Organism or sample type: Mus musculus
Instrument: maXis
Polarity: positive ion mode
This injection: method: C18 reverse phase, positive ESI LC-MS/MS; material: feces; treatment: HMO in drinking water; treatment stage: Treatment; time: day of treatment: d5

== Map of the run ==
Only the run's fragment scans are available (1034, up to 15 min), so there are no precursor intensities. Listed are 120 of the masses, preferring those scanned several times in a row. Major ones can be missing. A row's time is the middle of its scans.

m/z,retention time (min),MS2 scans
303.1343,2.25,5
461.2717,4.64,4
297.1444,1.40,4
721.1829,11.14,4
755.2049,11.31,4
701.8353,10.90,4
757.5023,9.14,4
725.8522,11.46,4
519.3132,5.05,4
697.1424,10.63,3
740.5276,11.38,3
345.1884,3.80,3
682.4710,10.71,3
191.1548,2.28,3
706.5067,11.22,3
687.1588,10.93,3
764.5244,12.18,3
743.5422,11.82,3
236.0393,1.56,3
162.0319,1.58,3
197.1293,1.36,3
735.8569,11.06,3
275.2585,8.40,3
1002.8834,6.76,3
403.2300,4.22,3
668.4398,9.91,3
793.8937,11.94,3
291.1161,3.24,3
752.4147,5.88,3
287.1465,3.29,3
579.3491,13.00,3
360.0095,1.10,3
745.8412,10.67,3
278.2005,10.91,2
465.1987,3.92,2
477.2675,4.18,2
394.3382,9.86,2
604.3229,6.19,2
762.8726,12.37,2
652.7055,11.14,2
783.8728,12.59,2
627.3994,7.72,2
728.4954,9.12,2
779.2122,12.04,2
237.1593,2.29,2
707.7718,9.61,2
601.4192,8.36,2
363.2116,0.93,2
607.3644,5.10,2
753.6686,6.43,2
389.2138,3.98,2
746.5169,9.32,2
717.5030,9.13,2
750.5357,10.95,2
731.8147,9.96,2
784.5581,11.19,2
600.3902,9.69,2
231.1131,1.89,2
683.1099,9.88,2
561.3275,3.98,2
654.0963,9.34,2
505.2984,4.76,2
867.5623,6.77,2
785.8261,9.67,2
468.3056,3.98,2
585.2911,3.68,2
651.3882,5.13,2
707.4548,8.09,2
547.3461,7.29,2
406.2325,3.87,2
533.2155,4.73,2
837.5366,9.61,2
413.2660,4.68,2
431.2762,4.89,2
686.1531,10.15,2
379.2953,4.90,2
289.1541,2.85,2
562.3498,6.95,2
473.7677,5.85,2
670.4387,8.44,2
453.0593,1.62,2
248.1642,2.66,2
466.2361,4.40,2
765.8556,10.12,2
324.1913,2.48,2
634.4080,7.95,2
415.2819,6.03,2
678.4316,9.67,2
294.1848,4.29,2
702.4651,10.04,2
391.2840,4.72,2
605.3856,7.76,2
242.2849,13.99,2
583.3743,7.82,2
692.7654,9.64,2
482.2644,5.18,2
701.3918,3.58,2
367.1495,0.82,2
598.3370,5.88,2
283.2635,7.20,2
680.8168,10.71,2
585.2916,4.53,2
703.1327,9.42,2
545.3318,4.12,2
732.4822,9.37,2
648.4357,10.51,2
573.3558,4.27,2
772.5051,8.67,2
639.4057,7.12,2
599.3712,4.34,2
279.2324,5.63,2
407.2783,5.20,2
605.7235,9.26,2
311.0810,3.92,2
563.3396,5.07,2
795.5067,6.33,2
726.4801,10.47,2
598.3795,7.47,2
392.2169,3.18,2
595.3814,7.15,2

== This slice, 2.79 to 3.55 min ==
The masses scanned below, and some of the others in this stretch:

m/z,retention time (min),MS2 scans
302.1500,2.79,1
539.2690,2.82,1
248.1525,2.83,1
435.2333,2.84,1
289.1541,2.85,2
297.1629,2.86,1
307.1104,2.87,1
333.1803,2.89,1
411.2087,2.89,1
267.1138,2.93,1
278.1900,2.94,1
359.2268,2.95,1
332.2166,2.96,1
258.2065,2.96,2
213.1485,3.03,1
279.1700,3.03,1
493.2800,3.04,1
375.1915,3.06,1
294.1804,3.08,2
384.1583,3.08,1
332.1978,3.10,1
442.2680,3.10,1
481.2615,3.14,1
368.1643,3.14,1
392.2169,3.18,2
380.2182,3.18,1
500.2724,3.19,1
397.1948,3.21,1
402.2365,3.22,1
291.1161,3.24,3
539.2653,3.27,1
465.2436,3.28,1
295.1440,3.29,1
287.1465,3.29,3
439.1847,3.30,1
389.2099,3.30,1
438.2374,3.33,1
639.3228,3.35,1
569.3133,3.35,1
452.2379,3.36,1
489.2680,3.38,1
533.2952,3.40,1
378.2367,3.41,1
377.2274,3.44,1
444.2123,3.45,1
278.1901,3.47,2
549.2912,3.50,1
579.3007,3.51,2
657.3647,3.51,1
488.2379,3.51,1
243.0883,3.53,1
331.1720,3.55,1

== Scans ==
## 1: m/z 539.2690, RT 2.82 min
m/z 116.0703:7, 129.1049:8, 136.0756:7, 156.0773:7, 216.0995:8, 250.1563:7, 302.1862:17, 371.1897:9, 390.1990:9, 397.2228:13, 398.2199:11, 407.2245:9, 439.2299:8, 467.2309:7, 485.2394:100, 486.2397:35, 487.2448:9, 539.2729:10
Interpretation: Mass differences fit 3 H2O to 485.2394. Fragments with one fitting formula: 116.0703 C5H10NO2+.

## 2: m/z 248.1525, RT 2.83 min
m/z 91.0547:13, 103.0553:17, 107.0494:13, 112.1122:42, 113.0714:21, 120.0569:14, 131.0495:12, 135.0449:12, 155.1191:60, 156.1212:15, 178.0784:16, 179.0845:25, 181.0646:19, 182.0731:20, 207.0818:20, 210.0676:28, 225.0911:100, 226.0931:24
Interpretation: Fragments with one fitting formula: 155.1191 C8H15N2O+, 113.0714 C5H9N2O+, 112.1122 C7H14N+.

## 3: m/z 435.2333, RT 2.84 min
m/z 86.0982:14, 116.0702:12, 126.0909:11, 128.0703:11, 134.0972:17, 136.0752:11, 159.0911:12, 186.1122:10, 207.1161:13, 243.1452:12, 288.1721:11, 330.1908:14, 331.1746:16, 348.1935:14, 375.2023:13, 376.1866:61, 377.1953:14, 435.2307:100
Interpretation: Fragments with one fitting formula: 134.0972 C9H12N+, 116.0702 C5H10NO2+.

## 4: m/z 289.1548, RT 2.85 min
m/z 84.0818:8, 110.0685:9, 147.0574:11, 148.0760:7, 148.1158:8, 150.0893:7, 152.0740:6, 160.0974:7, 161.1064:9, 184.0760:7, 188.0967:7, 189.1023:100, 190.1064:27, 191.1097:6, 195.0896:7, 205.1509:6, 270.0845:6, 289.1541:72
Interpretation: Ion C16H21N2O3+, likely [M+H]+ of C16H20N2O3; structure open.
Peak formulas, by exact mass: m/z 289.1541 C16H21N2O3+ precursor; m/z 189.1023 C11H13N2O+; m/z 184.0760 C12H10NO+; m/z 160.0974 C7H14NO3+; m/z 148.0760 C9H10NO+; m/z 84.0818 C5H10N+

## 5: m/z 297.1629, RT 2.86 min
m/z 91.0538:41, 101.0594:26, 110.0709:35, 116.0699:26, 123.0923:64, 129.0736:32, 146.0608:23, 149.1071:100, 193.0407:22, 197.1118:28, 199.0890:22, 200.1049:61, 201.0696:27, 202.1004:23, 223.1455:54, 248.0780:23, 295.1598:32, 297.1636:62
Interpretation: Fragments with one fitting formula: 149.1071 C9H13N2+, 123.0923 C7H11N2+, 116.0699 C5H10NO2+, 110.0709 C5H8N3+, 91.0538 C7H7+. Often a marker: 110.0709 (histidine immonium), 91.0538 (benzyl or tropylium); isomers are possible.

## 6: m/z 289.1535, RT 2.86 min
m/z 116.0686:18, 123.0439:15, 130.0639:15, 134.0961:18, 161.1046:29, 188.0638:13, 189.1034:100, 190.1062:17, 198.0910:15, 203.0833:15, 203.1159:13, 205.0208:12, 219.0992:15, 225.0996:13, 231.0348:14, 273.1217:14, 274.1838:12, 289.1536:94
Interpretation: Composition C16H21N2O3+; not identified further. This scan alone may not settle the call.

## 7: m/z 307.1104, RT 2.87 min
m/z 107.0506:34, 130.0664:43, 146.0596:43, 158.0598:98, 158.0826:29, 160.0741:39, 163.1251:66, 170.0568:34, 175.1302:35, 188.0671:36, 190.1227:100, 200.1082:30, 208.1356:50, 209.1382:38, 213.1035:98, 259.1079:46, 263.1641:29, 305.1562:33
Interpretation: Mass differences fit CH4S to 259.1079. Fragments with one fitting formula: 158.0826 C7H12NO3+, 130.0664 C9H8N+. Often a marker: 130.0664 (indole methylene); isomers are possible.

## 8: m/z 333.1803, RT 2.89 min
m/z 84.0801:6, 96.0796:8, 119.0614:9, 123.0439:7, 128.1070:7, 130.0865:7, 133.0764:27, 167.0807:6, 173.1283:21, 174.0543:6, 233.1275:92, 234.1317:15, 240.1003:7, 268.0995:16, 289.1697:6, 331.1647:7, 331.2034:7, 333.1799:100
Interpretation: Best ion formula, uncertain: C18H25N2O4+. The call may need more than this one scan.

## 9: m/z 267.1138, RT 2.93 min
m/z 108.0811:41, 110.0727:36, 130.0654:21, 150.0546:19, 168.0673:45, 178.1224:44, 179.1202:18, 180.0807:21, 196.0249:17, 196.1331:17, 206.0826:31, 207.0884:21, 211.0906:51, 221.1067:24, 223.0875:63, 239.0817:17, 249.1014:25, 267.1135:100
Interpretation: Best ion formula, uncertain: C16H15N2O2+.

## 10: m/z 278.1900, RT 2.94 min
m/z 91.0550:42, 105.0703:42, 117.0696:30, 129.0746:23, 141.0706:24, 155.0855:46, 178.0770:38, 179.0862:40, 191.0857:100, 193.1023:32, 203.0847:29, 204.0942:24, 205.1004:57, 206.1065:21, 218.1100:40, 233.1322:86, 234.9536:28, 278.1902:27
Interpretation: Composition C20H24N+; not identified further. Class: Dibenzocycloheptenes.
Peak formulas, by exact mass: m/z 278.1902 C20H24N+ precursor; m/z 233.1322 C18H17+ (loss of C2H7N); m/z 218.1100 C17H14+•; m/z 204.0942 C16H12+•; m/z 193.1023 C15H13+ (loss of C5H11N); m/z 191.0857 C15H11+ (loss of C5H13N); m/z 179.0862 C14H11+ (loss of C6H13N); m/z 155.0855 C12H11+; m/z 141.0706 C11H9+; m/z 117.0696 C9H9+; m/z 105.0703 C8H9+; m/z 91.0550 C7H7+

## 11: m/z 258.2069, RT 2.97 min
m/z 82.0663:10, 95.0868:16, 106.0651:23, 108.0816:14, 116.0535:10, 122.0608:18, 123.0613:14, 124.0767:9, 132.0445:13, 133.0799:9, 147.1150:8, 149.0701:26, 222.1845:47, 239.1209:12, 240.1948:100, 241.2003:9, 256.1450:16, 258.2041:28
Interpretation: Best ion formula, uncertain: C14H28NO3+.

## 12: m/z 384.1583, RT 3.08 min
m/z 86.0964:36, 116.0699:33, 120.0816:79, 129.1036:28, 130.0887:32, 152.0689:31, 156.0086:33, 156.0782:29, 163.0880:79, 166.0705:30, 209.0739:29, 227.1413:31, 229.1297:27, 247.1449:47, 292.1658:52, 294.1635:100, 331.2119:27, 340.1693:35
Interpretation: Mass differences fit CO2 to 340.1693. Fragments with one fitting formula: 129.1036 C6H13N2O+, 120.0816 C8H10N+, 116.0699 C5H10NO2+, 86.0964 C5H12N+. Often a marker: 120.0816 (phenylalanine immonium), 86.0964 (leucine or isoleucine immonium); isomers are possible. Tentative formulas, best first: C17H26N3O5S+ 0.13.

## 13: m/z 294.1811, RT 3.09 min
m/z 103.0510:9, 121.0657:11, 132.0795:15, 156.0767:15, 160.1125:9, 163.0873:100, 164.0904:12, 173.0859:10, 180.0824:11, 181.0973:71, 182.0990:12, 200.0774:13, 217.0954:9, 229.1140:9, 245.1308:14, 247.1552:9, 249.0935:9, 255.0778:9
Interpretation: Ion C15H24N3O3+, likely [M+H]+ of C15H23N3O3; structure open.
Peak formulas, by exact mass: m/z 245.1308 C14H17N2O2+; m/z 181.0973 C9H13N2O2+; m/z 180.0824 C13H10N+; m/z 163.0873 C9H11N2O+; m/z 160.1125 C11H14N+; m/z 156.0767 C6H10N3O2+; m/z 121.0657 C8H9O+; m/z 103.0510 C3H7N2O2+

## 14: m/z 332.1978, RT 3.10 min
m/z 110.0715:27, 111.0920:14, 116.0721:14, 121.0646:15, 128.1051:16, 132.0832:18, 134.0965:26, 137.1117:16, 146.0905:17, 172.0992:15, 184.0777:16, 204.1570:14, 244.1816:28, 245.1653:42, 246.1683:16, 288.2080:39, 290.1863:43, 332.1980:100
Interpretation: Mass differences fit CO2 to 288.2080. Fragments with one fitting formula: 134.0965 C9H12N+, 111.0920 C6H11N2+. Tentative formulas, best first: C18H26N3O3+ 0.23.

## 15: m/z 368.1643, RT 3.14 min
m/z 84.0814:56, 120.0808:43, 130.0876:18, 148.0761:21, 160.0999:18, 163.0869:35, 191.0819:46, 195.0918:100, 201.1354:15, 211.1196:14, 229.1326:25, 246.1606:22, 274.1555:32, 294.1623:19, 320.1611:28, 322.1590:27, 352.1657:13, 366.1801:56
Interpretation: Mass differences fit CH2O2 to 322.1590, CH4S to 320.1611. Fragments with one fitting formula: 130.0876 C6H12NO2+, 120.0808 C8H10N+, 84.0814 C5H10N+. Often a marker: 120.0808 (phenylalanine immonium), 84.0814 (lysine or pipecolate immonium); isomers are possible.

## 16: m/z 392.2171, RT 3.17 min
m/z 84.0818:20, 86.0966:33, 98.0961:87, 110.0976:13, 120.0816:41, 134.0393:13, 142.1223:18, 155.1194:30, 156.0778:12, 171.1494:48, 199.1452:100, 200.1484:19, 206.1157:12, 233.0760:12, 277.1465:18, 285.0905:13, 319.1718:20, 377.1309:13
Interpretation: Best ion formula, uncertain: C20H30N3O5+. This scan alone may not settle the call.
Peak formulas, by exact mass: m/z 277.1465 C19H19NO+•; m/z 199.1452 C10H19N2O2+; m/z 171.1494 C9H19N2O+; m/z 156.0778 C6H10N3O2+; m/z 155.1194 C8H15N2O+; m/z 142.1223 C8H16NO+; m/z 120.0816 C8H10N+; m/z 110.0976 C7H12N+; m/z 98.0961 C6H12N+; m/z 86.0966 C5H12N+; m/z 84.0818 C5H10N+

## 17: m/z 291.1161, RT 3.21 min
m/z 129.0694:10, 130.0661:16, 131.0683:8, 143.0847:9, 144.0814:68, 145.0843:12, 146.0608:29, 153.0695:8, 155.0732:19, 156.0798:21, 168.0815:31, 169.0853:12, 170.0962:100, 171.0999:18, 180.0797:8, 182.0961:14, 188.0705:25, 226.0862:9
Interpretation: Ion C15H19N2O2S+, likely [M+H]+ of C15H18N2O2S; structure open.
Peak formulas, by exact mass: m/z 226.0862 C14H12NO2+; m/z 188.0705 C11H10NO2+; m/z 182.0961 C13H12N+; m/z 170.0962 C12H12N+; m/z 168.0815 C12H10N+; m/z 155.0732 C11H9N+•; m/z 146.0608 C9H8NO+; m/z 144.0814 C10H10N+; m/z 130.0661 C9H8N+; m/z 129.0694 C10H9+
Possible structures for C15H18N2O2S [M+H]+ (probability): 0.18 CSCCC1NC(C(=O)O)Cc2c1[nH]c1ccccc21 (in silico); 0.82 other

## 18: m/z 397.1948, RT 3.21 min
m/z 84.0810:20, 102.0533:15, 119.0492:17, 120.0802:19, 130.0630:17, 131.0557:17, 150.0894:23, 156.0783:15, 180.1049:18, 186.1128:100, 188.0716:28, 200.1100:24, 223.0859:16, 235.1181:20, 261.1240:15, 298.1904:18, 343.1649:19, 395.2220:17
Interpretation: Mass differences fit 3 H2O to 343.1649. Fragments with one fitting formula: 84.0810 C5H10N+. Often a marker: 84.0810 (lysine or pipecolate immonium); isomers are possible.

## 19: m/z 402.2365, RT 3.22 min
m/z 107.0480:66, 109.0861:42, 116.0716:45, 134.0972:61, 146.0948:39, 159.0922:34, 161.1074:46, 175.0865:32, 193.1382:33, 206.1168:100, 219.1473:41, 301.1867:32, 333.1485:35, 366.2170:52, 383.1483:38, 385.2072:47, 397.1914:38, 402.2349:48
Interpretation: Mass differences fit 2 H2O to 366.2170. Fragments with one fitting formula: 161.1074 C10H13N2+, 159.0922 C10H11N2+, 134.0972 C9H12N+, 116.0716 C5H10NO2+. Often a marker: 159.0922 (tryptophan immonium); isomers are possible.

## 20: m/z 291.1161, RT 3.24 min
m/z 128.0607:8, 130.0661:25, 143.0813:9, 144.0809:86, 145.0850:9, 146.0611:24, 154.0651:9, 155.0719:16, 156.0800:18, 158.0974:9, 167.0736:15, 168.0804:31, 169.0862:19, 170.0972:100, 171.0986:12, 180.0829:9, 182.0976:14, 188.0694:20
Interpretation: Ion C15H19N2O2S+, likely [M+H]+ of C15H18N2O2S; structure open.
Peak formulas, by exact mass: m/z 182.0976 C13H12N+; m/z 170.0972 C12H12N+; m/z 168.0804 C12H10N+; m/z 167.0736 C12H9N+•; m/z 158.0974 C11H12N+; m/z 154.0651 C11H8N+; m/z 146.0611 C9H8NO+; m/z 144.0809 C10H10N+; m/z 143.0813 C6H11N2O2+; m/z 130.0661 C9H8N+
Possible structures for C15H18N2O2S [M+H]+ (probability): 0.18 CSCCC1NC(C(=O)O)Cc2c1[nH]c1ccccc21 (in silico); 0.82 other

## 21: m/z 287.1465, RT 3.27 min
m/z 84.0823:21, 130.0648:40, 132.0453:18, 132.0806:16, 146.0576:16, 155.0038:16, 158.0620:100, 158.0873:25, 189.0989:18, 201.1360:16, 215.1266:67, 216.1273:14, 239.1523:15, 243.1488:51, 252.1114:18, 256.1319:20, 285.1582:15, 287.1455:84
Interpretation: Mass differences fit H2O + NH3 to 252.1114. Fragments with one fitting formula: 132.0806 C9H10N+, 130.0648 C9H8N+. Often a marker: 130.0648 (indole methylene); isomers are possible.

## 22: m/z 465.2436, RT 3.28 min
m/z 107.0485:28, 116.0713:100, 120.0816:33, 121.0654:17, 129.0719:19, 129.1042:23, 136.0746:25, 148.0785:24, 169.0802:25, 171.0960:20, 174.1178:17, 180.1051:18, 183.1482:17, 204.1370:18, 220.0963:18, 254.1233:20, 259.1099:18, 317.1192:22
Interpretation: Fragments with one fitting formula: 120.0816 C8H10N+, 116.0713 C5H10NO2+. Often a marker: 120.0816 (phenylalanine immonium); isomers are possible.

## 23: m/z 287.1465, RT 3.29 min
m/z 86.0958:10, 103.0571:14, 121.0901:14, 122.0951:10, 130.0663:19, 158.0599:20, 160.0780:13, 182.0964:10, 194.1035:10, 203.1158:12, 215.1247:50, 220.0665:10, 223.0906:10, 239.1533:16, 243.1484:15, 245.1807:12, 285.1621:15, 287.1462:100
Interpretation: Fragments with one fitting formula: 86.0958 C5H12N+. Often a marker: 86.0958 (leucine or isoleucine immonium); isomers are possible.

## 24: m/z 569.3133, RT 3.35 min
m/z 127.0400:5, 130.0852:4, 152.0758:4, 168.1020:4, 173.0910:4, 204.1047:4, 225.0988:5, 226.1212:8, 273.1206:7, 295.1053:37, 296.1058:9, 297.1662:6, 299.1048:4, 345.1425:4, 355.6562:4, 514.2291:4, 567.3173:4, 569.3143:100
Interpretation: Fragments with one fitting formula: 127.0400 C6H7O3+.

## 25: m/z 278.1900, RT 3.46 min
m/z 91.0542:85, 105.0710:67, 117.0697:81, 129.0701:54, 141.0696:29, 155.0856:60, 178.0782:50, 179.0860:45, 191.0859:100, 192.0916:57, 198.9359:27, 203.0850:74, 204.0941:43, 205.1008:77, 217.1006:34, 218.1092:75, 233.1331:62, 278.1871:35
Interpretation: Composition C20H24N+; not identified further. Class: Dibenzocycloheptenes.
Peak formulas, by exact mass: m/z 233.1331 C18H17+ (loss of C2H7N); m/z 218.1092 C17H14+•; m/z 205.1008 C16H13+ (loss of C4H11N); m/z 204.0941 C16H12+•; m/z 191.0859 C15H11+ (loss of C5H13N); m/z 179.0860 C14H11+ (loss of C6H13N); m/z 178.0782 C14H10+•; m/z 155.0856 C12H11+; m/z 141.0696 C11H9+; m/z 129.0701 C10H9+; m/z 117.0697 C9H9+; m/z 105.0710 C8H9+; m/z 91.0542 C7H7+

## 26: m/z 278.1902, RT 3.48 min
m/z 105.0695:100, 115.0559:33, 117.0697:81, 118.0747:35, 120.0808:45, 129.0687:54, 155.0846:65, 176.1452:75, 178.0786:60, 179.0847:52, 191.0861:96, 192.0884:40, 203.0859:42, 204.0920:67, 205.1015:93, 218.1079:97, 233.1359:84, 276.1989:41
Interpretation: Composition C20H24N+; not identified further. This scan alone may not settle the call.

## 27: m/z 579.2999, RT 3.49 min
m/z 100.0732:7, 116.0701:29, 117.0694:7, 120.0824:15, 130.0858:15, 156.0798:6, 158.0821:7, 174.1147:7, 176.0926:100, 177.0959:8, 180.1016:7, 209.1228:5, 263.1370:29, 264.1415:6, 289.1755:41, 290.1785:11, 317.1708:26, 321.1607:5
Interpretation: Fragments with one fitting formula: 158.0821 C7H12NO3+, 116.0701 C5H10NO2+.

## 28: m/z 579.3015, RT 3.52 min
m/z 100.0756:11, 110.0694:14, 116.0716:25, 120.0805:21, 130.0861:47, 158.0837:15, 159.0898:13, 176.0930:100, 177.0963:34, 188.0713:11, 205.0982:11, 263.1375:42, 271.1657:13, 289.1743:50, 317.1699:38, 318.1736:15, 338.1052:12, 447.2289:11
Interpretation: Fragments with one fitting formula: 120.0805 C8H10N+, 116.0716 C5H10NO2+. Often a marker: 120.0805 (phenylalanine immonium); isomers are possible.

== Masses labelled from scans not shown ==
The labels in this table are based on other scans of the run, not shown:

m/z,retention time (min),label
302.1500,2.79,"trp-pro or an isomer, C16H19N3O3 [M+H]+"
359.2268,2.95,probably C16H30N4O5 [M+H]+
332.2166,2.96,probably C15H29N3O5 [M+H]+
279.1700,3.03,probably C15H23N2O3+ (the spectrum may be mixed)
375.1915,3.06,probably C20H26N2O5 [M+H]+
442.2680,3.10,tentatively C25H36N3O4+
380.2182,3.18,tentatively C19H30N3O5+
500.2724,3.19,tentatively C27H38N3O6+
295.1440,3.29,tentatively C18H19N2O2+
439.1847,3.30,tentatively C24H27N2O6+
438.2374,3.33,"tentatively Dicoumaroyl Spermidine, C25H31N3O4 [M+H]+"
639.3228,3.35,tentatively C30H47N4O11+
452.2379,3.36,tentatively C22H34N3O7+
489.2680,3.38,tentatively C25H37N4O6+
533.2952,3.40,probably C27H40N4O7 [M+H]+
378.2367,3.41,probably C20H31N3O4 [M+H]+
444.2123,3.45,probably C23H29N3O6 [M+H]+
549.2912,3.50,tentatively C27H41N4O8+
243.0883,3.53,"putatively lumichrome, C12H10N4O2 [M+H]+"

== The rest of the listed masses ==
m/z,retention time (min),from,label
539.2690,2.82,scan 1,not assigned
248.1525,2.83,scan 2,not assigned
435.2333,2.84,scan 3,not assigned
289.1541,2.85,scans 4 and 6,probably C16H20N2O3 [M+H]+
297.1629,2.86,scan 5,not assigned
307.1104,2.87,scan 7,not assigned
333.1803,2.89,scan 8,tentatively C18H25N2O4+
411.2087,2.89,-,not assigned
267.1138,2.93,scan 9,tentatively C16H15N2O2+
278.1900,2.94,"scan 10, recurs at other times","C20H24N+ (perhaps background, or a peak's tail)"
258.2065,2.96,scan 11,tentatively C14H28NO3+
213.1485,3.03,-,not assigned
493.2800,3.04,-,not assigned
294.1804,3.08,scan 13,probably C15H23N3O3 [M+H]+
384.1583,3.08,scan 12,not assigned
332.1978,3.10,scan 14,not assigned
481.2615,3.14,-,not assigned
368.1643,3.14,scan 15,not assigned
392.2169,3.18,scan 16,tentatively C20H30N3O5+
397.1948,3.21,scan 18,not assigned
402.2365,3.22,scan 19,not assigned
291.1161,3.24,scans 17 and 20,probably C15H18N2O2S [M+H]+
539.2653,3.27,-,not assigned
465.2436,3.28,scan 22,not assigned
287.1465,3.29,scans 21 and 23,not assigned
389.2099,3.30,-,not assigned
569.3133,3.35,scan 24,not assigned
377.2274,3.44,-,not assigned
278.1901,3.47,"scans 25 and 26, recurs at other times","C20H24N+ (perhaps background, or a peak's tail)"
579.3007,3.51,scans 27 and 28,not assigned
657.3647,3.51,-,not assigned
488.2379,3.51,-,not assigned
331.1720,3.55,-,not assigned